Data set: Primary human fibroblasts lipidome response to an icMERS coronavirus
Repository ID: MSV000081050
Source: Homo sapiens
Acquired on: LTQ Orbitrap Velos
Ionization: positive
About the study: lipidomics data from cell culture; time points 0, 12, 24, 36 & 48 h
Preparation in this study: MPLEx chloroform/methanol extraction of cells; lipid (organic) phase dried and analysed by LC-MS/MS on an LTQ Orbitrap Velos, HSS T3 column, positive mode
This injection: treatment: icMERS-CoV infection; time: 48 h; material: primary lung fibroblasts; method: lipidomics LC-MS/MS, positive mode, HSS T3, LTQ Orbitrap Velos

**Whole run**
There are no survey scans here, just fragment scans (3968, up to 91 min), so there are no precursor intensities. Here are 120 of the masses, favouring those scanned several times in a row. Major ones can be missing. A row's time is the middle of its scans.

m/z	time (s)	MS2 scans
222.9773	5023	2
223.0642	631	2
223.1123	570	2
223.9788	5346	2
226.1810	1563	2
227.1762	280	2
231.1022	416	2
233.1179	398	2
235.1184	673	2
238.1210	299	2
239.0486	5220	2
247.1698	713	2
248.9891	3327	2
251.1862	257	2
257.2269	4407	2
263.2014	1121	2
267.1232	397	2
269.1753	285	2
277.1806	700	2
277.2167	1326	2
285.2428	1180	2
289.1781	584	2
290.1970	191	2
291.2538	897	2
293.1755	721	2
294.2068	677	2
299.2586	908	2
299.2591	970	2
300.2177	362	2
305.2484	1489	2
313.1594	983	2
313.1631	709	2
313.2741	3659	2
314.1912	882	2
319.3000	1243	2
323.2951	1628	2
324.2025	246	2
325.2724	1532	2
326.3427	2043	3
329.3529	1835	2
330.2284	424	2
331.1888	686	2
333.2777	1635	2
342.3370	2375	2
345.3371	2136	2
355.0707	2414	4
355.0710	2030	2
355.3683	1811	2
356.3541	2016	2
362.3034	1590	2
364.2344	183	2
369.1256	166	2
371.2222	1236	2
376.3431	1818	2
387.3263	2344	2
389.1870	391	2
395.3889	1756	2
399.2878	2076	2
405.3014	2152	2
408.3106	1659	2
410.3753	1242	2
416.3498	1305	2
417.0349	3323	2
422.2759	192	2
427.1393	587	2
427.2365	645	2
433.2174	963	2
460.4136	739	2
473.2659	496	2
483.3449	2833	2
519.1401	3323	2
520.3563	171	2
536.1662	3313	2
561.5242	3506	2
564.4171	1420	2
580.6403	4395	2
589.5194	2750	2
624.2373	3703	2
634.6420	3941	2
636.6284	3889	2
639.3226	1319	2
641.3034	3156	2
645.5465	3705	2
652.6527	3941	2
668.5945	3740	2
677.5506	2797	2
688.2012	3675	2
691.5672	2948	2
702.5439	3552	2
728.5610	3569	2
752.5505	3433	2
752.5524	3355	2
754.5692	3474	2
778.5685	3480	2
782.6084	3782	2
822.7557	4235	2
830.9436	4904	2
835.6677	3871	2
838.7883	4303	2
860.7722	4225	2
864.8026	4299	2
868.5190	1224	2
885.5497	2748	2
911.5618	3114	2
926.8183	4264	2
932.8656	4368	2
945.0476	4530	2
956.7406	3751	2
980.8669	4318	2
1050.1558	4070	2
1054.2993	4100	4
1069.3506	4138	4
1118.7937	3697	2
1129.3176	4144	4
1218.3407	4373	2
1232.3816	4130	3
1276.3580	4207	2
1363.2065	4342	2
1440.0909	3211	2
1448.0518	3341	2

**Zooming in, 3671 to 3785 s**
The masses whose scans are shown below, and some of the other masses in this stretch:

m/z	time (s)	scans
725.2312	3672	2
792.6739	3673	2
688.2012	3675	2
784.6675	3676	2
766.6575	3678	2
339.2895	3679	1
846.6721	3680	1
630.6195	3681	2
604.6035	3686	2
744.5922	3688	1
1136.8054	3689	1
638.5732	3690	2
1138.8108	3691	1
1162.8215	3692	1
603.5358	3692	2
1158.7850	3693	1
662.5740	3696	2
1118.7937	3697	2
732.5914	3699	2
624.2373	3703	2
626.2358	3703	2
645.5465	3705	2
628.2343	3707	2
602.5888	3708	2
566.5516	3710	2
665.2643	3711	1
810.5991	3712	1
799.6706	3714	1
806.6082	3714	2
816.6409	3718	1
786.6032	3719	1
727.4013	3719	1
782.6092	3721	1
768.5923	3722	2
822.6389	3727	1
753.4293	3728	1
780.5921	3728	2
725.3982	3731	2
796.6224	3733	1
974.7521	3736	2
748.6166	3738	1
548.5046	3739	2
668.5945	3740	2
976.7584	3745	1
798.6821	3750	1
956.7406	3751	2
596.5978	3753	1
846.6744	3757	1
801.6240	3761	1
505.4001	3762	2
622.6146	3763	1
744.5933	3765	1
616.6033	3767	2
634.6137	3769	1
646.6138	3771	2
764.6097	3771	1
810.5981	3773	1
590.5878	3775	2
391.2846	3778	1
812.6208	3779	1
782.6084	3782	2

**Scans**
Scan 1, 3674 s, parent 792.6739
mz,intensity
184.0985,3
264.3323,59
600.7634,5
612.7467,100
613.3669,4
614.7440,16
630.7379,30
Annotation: Ion formula C48H90NO7+; adduct and structure open. A better scan would help confirm this. Some main peaks are unassigned, so the spectrum may be mixed.

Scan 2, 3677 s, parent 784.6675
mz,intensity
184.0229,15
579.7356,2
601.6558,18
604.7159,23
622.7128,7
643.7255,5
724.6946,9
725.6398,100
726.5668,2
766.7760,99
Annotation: Ion formula C46H90NO8+; adduct and structure open. A better scan would help confirm this. Some main peaks are unassigned, so the spectrum may be mixed.

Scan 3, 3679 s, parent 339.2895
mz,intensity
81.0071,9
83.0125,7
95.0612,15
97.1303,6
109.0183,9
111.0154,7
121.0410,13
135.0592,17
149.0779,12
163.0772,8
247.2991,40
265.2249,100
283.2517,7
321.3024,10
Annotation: Ion formula C21H39O3+; adduct and structure open. A better scan would help confirm this. Some main peaks are unassigned, so the spectrum may be mixed.

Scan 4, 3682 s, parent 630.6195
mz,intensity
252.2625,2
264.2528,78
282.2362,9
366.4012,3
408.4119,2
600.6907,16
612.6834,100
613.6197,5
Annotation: Ion formula C42H80NO2+; adduct and structure open. A better scan would help confirm this. Some main peaks are unassigned, so the spectrum may be mixed.

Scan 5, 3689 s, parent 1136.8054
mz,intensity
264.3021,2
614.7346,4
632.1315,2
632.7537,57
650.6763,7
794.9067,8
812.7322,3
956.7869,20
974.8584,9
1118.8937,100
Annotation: Ion formula probably C60H114NO18+. Another ion of the same compound would help confirm this. Some main peaks are unassigned, so the spectrum may be mixed.

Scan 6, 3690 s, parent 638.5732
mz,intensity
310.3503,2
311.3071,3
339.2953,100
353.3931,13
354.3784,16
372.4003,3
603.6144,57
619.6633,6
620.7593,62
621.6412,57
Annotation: Ion formula C39H76NO5+; adduct and structure open. A better scan would help confirm this. Some main peaks are unassigned, so the spectrum may be mixed.

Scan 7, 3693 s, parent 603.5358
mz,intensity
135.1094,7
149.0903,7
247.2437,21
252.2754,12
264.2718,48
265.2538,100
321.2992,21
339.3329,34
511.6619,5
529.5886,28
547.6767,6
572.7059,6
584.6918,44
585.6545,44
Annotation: Ion formula probably C39H71O4+. Some main peaks are unassigned, so the spectrum may be mixed.

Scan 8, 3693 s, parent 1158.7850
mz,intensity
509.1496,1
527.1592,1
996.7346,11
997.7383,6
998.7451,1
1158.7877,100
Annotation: [M+Na]+ of C60H113NO18; a weak lead is CCCCCCCCCCCCCC=CC(O)C(COC1OC(CO)C(O)C(OC2OC(CO)C(O)C(O)C2O)C1OC1OC(CO)C(O)C(O)C1O)NC(=O)CCCCCCCCCCCCCCCCCCCCCCC or something close to it. Class: Sphingolipids.
Candidates for C60H113NO18 [M+Na]+, with the chance of each:
CCCCCCCCCCCCCC=CC(O)C(COC1OC(CO)C(O)C(OC2OC(CO)C(O)C(O)C2O)C1OC1OC(CO)C(O)C(O)C1O)NC(=O)CCCCCCCCCCCCCCCCCCCCCCC: 33%
CCCCCCCCCCCCCC=CC(O)C(COC1OC(COC2OC(CO)C(OC3OC(CO)C(O)C(O)C3O)C(O)C2O)C(O)C(O)C1O)NC(=O)CCCCCCCCCCCCCCCCCCCCCCC: 9%
CCCCCCCCCCCCCC=CC(O)C(COC1OC(CO)C(OC2OC(CO)C(OC3OC(CO)C(O)C(O)C3O)C(O)C2O)C(O)C1O)NC(=O)CCCCCCCCCCCCCCCCCCCCCCC: 7%
iGb3Cer d18:1/24:0, CCCCCCCCCCCCCC=CC(O)C(COC1OC(CO)C(OC2OC(CO)C(O)C(OC3OC(CO)C(O)C(O)C3O)C2O)C(O)C1O)NC(=O)CCCCCCCCCCCCCCCCCCCCCCC: 5%
other: 46%
Peaks:
996.7346 = C54H103NNaO13+
998.7451 = C54H105NNaO13+
1158.7877 = C60H113NNaO18+ precursor

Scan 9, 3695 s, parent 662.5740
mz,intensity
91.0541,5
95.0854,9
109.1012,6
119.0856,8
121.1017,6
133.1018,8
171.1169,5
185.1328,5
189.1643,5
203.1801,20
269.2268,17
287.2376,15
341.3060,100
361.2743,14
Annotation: C41H72O5, seen as [M+NH4]+: DG 18:0_20:4. (diacylglycerol).
Peaks:
91.0541 = C7H7+
95.0854 = C7H11+
109.1012 = C8H13+
119.0856 = C9H11+
121.1017 = C9H13+
133.1018 = C10H13+
171.1169 = C13H15+
185.1328 = C14H17+
189.1643 = C14H21+
203.1801 = C15H23+
269.2268 = C20H29+
287.2376 = C20H31O+
341.3060 = C21H41O3+
361.2743 = C23H37O3+

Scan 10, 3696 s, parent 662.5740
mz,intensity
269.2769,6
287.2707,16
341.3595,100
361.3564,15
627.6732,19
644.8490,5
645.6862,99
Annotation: Ion formula probably C41H76NO5+. A better scan would help confirm this. Some main peaks are unassigned, so the spectrum may be mixed.

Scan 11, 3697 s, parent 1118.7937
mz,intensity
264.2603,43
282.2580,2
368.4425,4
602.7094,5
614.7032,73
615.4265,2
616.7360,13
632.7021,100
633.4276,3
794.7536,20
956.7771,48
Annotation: Ion formula C60H112NO17+; adduct and structure open. A better scan would help confirm this.

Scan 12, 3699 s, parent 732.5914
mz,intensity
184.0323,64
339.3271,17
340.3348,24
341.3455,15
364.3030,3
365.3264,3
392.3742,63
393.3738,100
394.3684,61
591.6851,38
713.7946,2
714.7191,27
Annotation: Ion formula C41H83NO7P+; adduct and structure open. Class: Glycerophospholipids. A better scan would help confirm this.
Peaks:
339.3271 = C22H43O2+
393.3738 = C26H49O2+
394.3684 = C25H48NO2+

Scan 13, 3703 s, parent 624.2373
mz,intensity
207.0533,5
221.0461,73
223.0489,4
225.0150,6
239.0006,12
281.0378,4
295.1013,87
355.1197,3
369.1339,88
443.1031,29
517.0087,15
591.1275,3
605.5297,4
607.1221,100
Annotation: Reads as siloxane background ion. A better scan would help confirm this.

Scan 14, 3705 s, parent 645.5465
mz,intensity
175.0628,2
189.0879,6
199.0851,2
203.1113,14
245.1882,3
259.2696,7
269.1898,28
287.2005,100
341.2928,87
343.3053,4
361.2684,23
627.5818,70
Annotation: C41H73O5+; most likely C41H72O5 as [M+H]+. No structure assigned. Some main peaks are unassigned, so the spectrum may be mixed.

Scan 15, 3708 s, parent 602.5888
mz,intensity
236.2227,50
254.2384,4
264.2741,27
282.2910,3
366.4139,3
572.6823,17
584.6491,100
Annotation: Ion formula probably C40H76NO2+. A better scan would help confirm this. Some main peaks are unassigned, so the spectrum may be mixed.

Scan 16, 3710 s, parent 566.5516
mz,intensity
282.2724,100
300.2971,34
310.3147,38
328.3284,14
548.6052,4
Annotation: Ion formula C36H72NO3+; adduct and structure open. A better scan would help confirm this. Some main peaks are unassigned, so the spectrum may be mixed.

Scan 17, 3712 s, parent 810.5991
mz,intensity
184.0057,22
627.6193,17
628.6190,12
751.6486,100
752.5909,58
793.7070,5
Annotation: Ion formula probably C46H85NO8P+. A better scan would help confirm this.

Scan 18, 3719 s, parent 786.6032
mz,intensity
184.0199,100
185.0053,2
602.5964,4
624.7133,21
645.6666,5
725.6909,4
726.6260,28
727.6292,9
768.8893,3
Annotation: Ion formula probably C44H85NO8P+. A better scan would help confirm this.

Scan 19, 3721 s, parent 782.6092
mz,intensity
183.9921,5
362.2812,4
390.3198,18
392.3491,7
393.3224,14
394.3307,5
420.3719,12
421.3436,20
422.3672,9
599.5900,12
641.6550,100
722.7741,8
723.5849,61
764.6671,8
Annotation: Ion formula probably C45H85NO7P+. A better scan would help confirm this. Some main peaks are unassigned, so the spectrum may be mixed.

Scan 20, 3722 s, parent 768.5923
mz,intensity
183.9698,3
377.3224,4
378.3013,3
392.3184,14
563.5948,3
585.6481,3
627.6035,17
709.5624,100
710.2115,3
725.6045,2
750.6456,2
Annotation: Ion formula probably C44H83NO7P+. Some main peaks are unassigned, so the spectrum may be mixed.

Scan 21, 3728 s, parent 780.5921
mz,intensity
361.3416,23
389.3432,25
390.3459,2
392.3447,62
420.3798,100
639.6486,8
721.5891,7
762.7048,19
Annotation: Ion formula probably C45H83NO7P+. A better scan would help confirm this.

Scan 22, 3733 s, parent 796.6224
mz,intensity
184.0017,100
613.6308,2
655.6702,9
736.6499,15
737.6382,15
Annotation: Ion formula probably C46H87NO7P+. A better scan would help confirm this.
Peaks:
184.0017 = C3H7NO6P+

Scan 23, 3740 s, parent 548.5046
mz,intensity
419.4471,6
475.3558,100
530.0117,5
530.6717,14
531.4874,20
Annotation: Ion formula probably C35H66NO3+. A better scan would help confirm this. Some main peaks are unassigned, so the spectrum may be mixed.

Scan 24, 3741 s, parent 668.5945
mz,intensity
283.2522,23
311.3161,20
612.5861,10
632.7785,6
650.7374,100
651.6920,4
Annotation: Reads as inorganic or metal-containing ion.

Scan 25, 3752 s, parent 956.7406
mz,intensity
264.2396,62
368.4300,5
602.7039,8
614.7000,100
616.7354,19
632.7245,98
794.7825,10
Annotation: Ion formula C54H102NO12+; adduct and structure open. A better scan would help confirm this.

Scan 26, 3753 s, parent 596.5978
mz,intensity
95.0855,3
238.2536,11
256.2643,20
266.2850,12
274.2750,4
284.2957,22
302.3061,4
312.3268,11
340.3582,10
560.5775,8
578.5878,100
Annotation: Likely the lipid Cer 38:0;O2 (C38H77NO3, [M+H]+).
Peaks:
238.2536 = C16H32N+
256.2643 = C16H34NO+
266.2850 = C18H36N+
284.2957 = C18H38NO+
302.3061 = C18H40NO2+
312.3268 = C20H42NO+
340.3582 = C22H46NO+
560.5775 = C38H74NO+ (loss of 2 H2O)
578.5878 = C38H76NO2+ (loss of H2O)

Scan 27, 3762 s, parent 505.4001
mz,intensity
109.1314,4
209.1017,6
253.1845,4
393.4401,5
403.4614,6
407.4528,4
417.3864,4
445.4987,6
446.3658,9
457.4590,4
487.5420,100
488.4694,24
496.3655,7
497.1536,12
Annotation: Ion formula probably C30H53N2O4+. A better scan would help confirm this. Some main peaks are unassigned, so the spectrum may be mixed.

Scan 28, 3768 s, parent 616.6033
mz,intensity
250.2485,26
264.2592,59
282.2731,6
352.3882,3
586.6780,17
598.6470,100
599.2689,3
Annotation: Ion formula C41H78NO2+; adduct and structure open. A better scan would help confirm this. Some main peaks are unassigned, so the spectrum may be mixed.

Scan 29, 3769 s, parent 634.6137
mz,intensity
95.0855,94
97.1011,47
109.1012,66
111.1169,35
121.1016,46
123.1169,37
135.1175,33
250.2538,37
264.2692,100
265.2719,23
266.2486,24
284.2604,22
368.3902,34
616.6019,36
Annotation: ceramide; Cer 41:2;O2; C41H79NO3; [M+H]+. Only the total of carbons and double bonds is known.
Peaks:
95.0855 = C7H11+
97.1011 = C7H13+
109.1012 = C8H13+
111.1169 = C8H15+
121.1016 = C9H13+
123.1169 = C9H15+
135.1175 = C10H15+
250.2538 = C17H32N+
264.2692 = C18H34N+
266.2486 = C17H32NO+
284.2604 = C17H34NO2+
368.3902 = C24H50NO+
616.6019 = C41H78NO2+ (loss of H2O)

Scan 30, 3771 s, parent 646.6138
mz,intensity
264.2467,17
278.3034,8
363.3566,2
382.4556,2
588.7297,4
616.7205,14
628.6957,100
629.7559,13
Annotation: Ion formula C42H80NO3+; adduct and structure open. A better scan would help confirm this. Some main peaks are unassigned, so the spectrum may be mixed.

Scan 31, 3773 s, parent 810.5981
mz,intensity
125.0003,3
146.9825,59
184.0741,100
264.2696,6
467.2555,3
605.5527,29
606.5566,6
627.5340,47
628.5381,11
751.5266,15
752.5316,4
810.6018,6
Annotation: Ion formula C44H86NNaO8P+; adduct and structure open. A better scan would help confirm this.
Peaks:
146.9825 = C2H5NaO4P+
264.2696 = C18H34N+
605.5527 = C39H73O4+
751.5266 = C41H77NaO8P+ (loss of C3H9N)
810.6018 = C44H86NNaO8P+ precursor

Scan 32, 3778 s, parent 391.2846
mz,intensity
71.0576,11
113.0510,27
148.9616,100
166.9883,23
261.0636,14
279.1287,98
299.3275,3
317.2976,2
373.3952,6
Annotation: Ion formula probably C24H39O4+. A better scan would help confirm this. Some main peaks are unassigned, so the spectrum may be mixed.

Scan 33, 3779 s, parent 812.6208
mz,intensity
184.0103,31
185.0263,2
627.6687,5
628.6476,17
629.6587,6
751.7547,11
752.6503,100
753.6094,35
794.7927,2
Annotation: Ion formula C46H87NO8P+; adduct and structure open. A better scan would help confirm this. Some main peaks are unassigned, so the spectrum may be mixed.

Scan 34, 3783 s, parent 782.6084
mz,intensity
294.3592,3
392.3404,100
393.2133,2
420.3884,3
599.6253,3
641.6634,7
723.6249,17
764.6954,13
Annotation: Ion formula probably C45H85NO7P+.

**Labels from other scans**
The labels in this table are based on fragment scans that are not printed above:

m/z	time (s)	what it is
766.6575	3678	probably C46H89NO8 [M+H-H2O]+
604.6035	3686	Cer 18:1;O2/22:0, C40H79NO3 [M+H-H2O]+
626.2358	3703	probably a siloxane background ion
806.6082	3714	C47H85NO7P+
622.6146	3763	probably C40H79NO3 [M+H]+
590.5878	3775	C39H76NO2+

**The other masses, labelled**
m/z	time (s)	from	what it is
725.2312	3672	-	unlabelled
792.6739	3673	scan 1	probably C48H90NO7+ (the spectrum may be mixed)
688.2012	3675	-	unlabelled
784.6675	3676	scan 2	probably C46H90NO8+ (the spectrum may be mixed)
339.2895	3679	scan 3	probably C21H39O3+ (the spectrum may be mixed)
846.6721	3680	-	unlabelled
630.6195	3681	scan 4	probably C42H80NO2+ (the spectrum may be mixed)
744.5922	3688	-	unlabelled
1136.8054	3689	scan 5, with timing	probably [M+H]+ of the molecule that gives 1158.7850 (C60H113NO18)
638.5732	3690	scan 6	probably C39H76NO5+ (the spectrum may be mixed)
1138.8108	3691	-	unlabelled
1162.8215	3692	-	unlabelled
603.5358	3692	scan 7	tentatively C39H71O4+ (the spectrum may be mixed)
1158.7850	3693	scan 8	tentatively CCCCCCCCCCCCCC=CC(O)C(COC1OC(CO)C(O)C(OC2OC(CO)C(O)C(O)C2O)C1OC1OC(CO)C(O)C(O)C1O)NC(=O)CCCCCCCCCCCCCCCCCCCCCCC or an isomer, C60H113NO18 [M+Na]+
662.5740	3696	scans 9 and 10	putatively DG 18:0_20:4, C41H72O5 [M+NH4]+
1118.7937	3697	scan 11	probably C60H112NO17+
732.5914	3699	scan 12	probably C41H83NO7P+
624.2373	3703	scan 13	probably a siloxane background ion
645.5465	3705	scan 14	probably C41H72O5 [M+H]+ (the spectrum may be mixed)
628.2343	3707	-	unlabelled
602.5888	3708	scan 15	tentatively C40H76NO2+ (the spectrum may be mixed)
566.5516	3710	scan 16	probably C36H72NO3+ (the spectrum may be mixed)
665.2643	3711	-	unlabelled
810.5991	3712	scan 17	tentatively C46H85NO8P+
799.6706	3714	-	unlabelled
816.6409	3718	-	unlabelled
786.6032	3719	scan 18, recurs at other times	tentatively C44H85NO8P+ (perhaps background, or a peak's tail)
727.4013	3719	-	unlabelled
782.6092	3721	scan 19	tentatively C45H85NO7P+ (the spectrum may be mixed)
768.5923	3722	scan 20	tentatively C44H83NO7P+ (the spectrum may be mixed)
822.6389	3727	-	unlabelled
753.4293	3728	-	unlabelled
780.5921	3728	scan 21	tentatively C45H83NO7P+
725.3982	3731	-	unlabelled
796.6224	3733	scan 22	tentatively C46H87NO7P+
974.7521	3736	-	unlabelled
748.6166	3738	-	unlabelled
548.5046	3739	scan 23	tentatively C35H66NO3+ (the spectrum may be mixed)
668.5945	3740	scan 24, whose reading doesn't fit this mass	unlabelled
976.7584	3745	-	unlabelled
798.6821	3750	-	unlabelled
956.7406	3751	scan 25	probably C54H102NO12+
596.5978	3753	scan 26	likely Cer 38:0;O2, C38H77NO3 [M+H]+
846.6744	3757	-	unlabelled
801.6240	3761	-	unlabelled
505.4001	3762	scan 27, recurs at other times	tentatively C30H53N2O4+ (the spectrum may be mixed) (perhaps background, or a peak's tail)
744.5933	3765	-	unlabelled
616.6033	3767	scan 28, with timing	probably [M+H-H2O]+ of the molecule that gives 634.6137 (Cer 41:2;O2)
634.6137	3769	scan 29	Cer 41:2;O2, C41H79NO3 [M+H]+
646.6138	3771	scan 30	probably C42H80NO3+ (the spectrum may be mixed)
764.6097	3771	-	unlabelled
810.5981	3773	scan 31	probably C44H86NNaO8P+
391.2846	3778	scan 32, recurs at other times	tentatively C24H39O4+ (the spectrum may be mixed) (perhaps background, or a peak's tail)
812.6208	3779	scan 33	probably C46H87NO8P+ (the spectrum may be mixed)
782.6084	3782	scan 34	tentatively C45H85NO7P+

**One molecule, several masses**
- At 3693 s, 2 masses probably come from one molecule, tentatively CCCCCCCCCCCCCC=CC(O)C(COC1OC(CO)C(O)C(OC2OC(CO)C(O)C(O)C2O)C1OC1OC(CO)C(O)C(O)C1O)NC(=O)CCCCCCCCCCCCCCCCCCCCCCC or an isomer (C60H113NO18): 1158.7850 [M+Na]+ and 1136.8054 [M+H]+.
- At 3769 s, 2 masses probably come from one molecule, Cer 41:2;O2 (C41H79NO3): 634.6137 [M+H]+ and 616.6033 [M+H-H2O]+.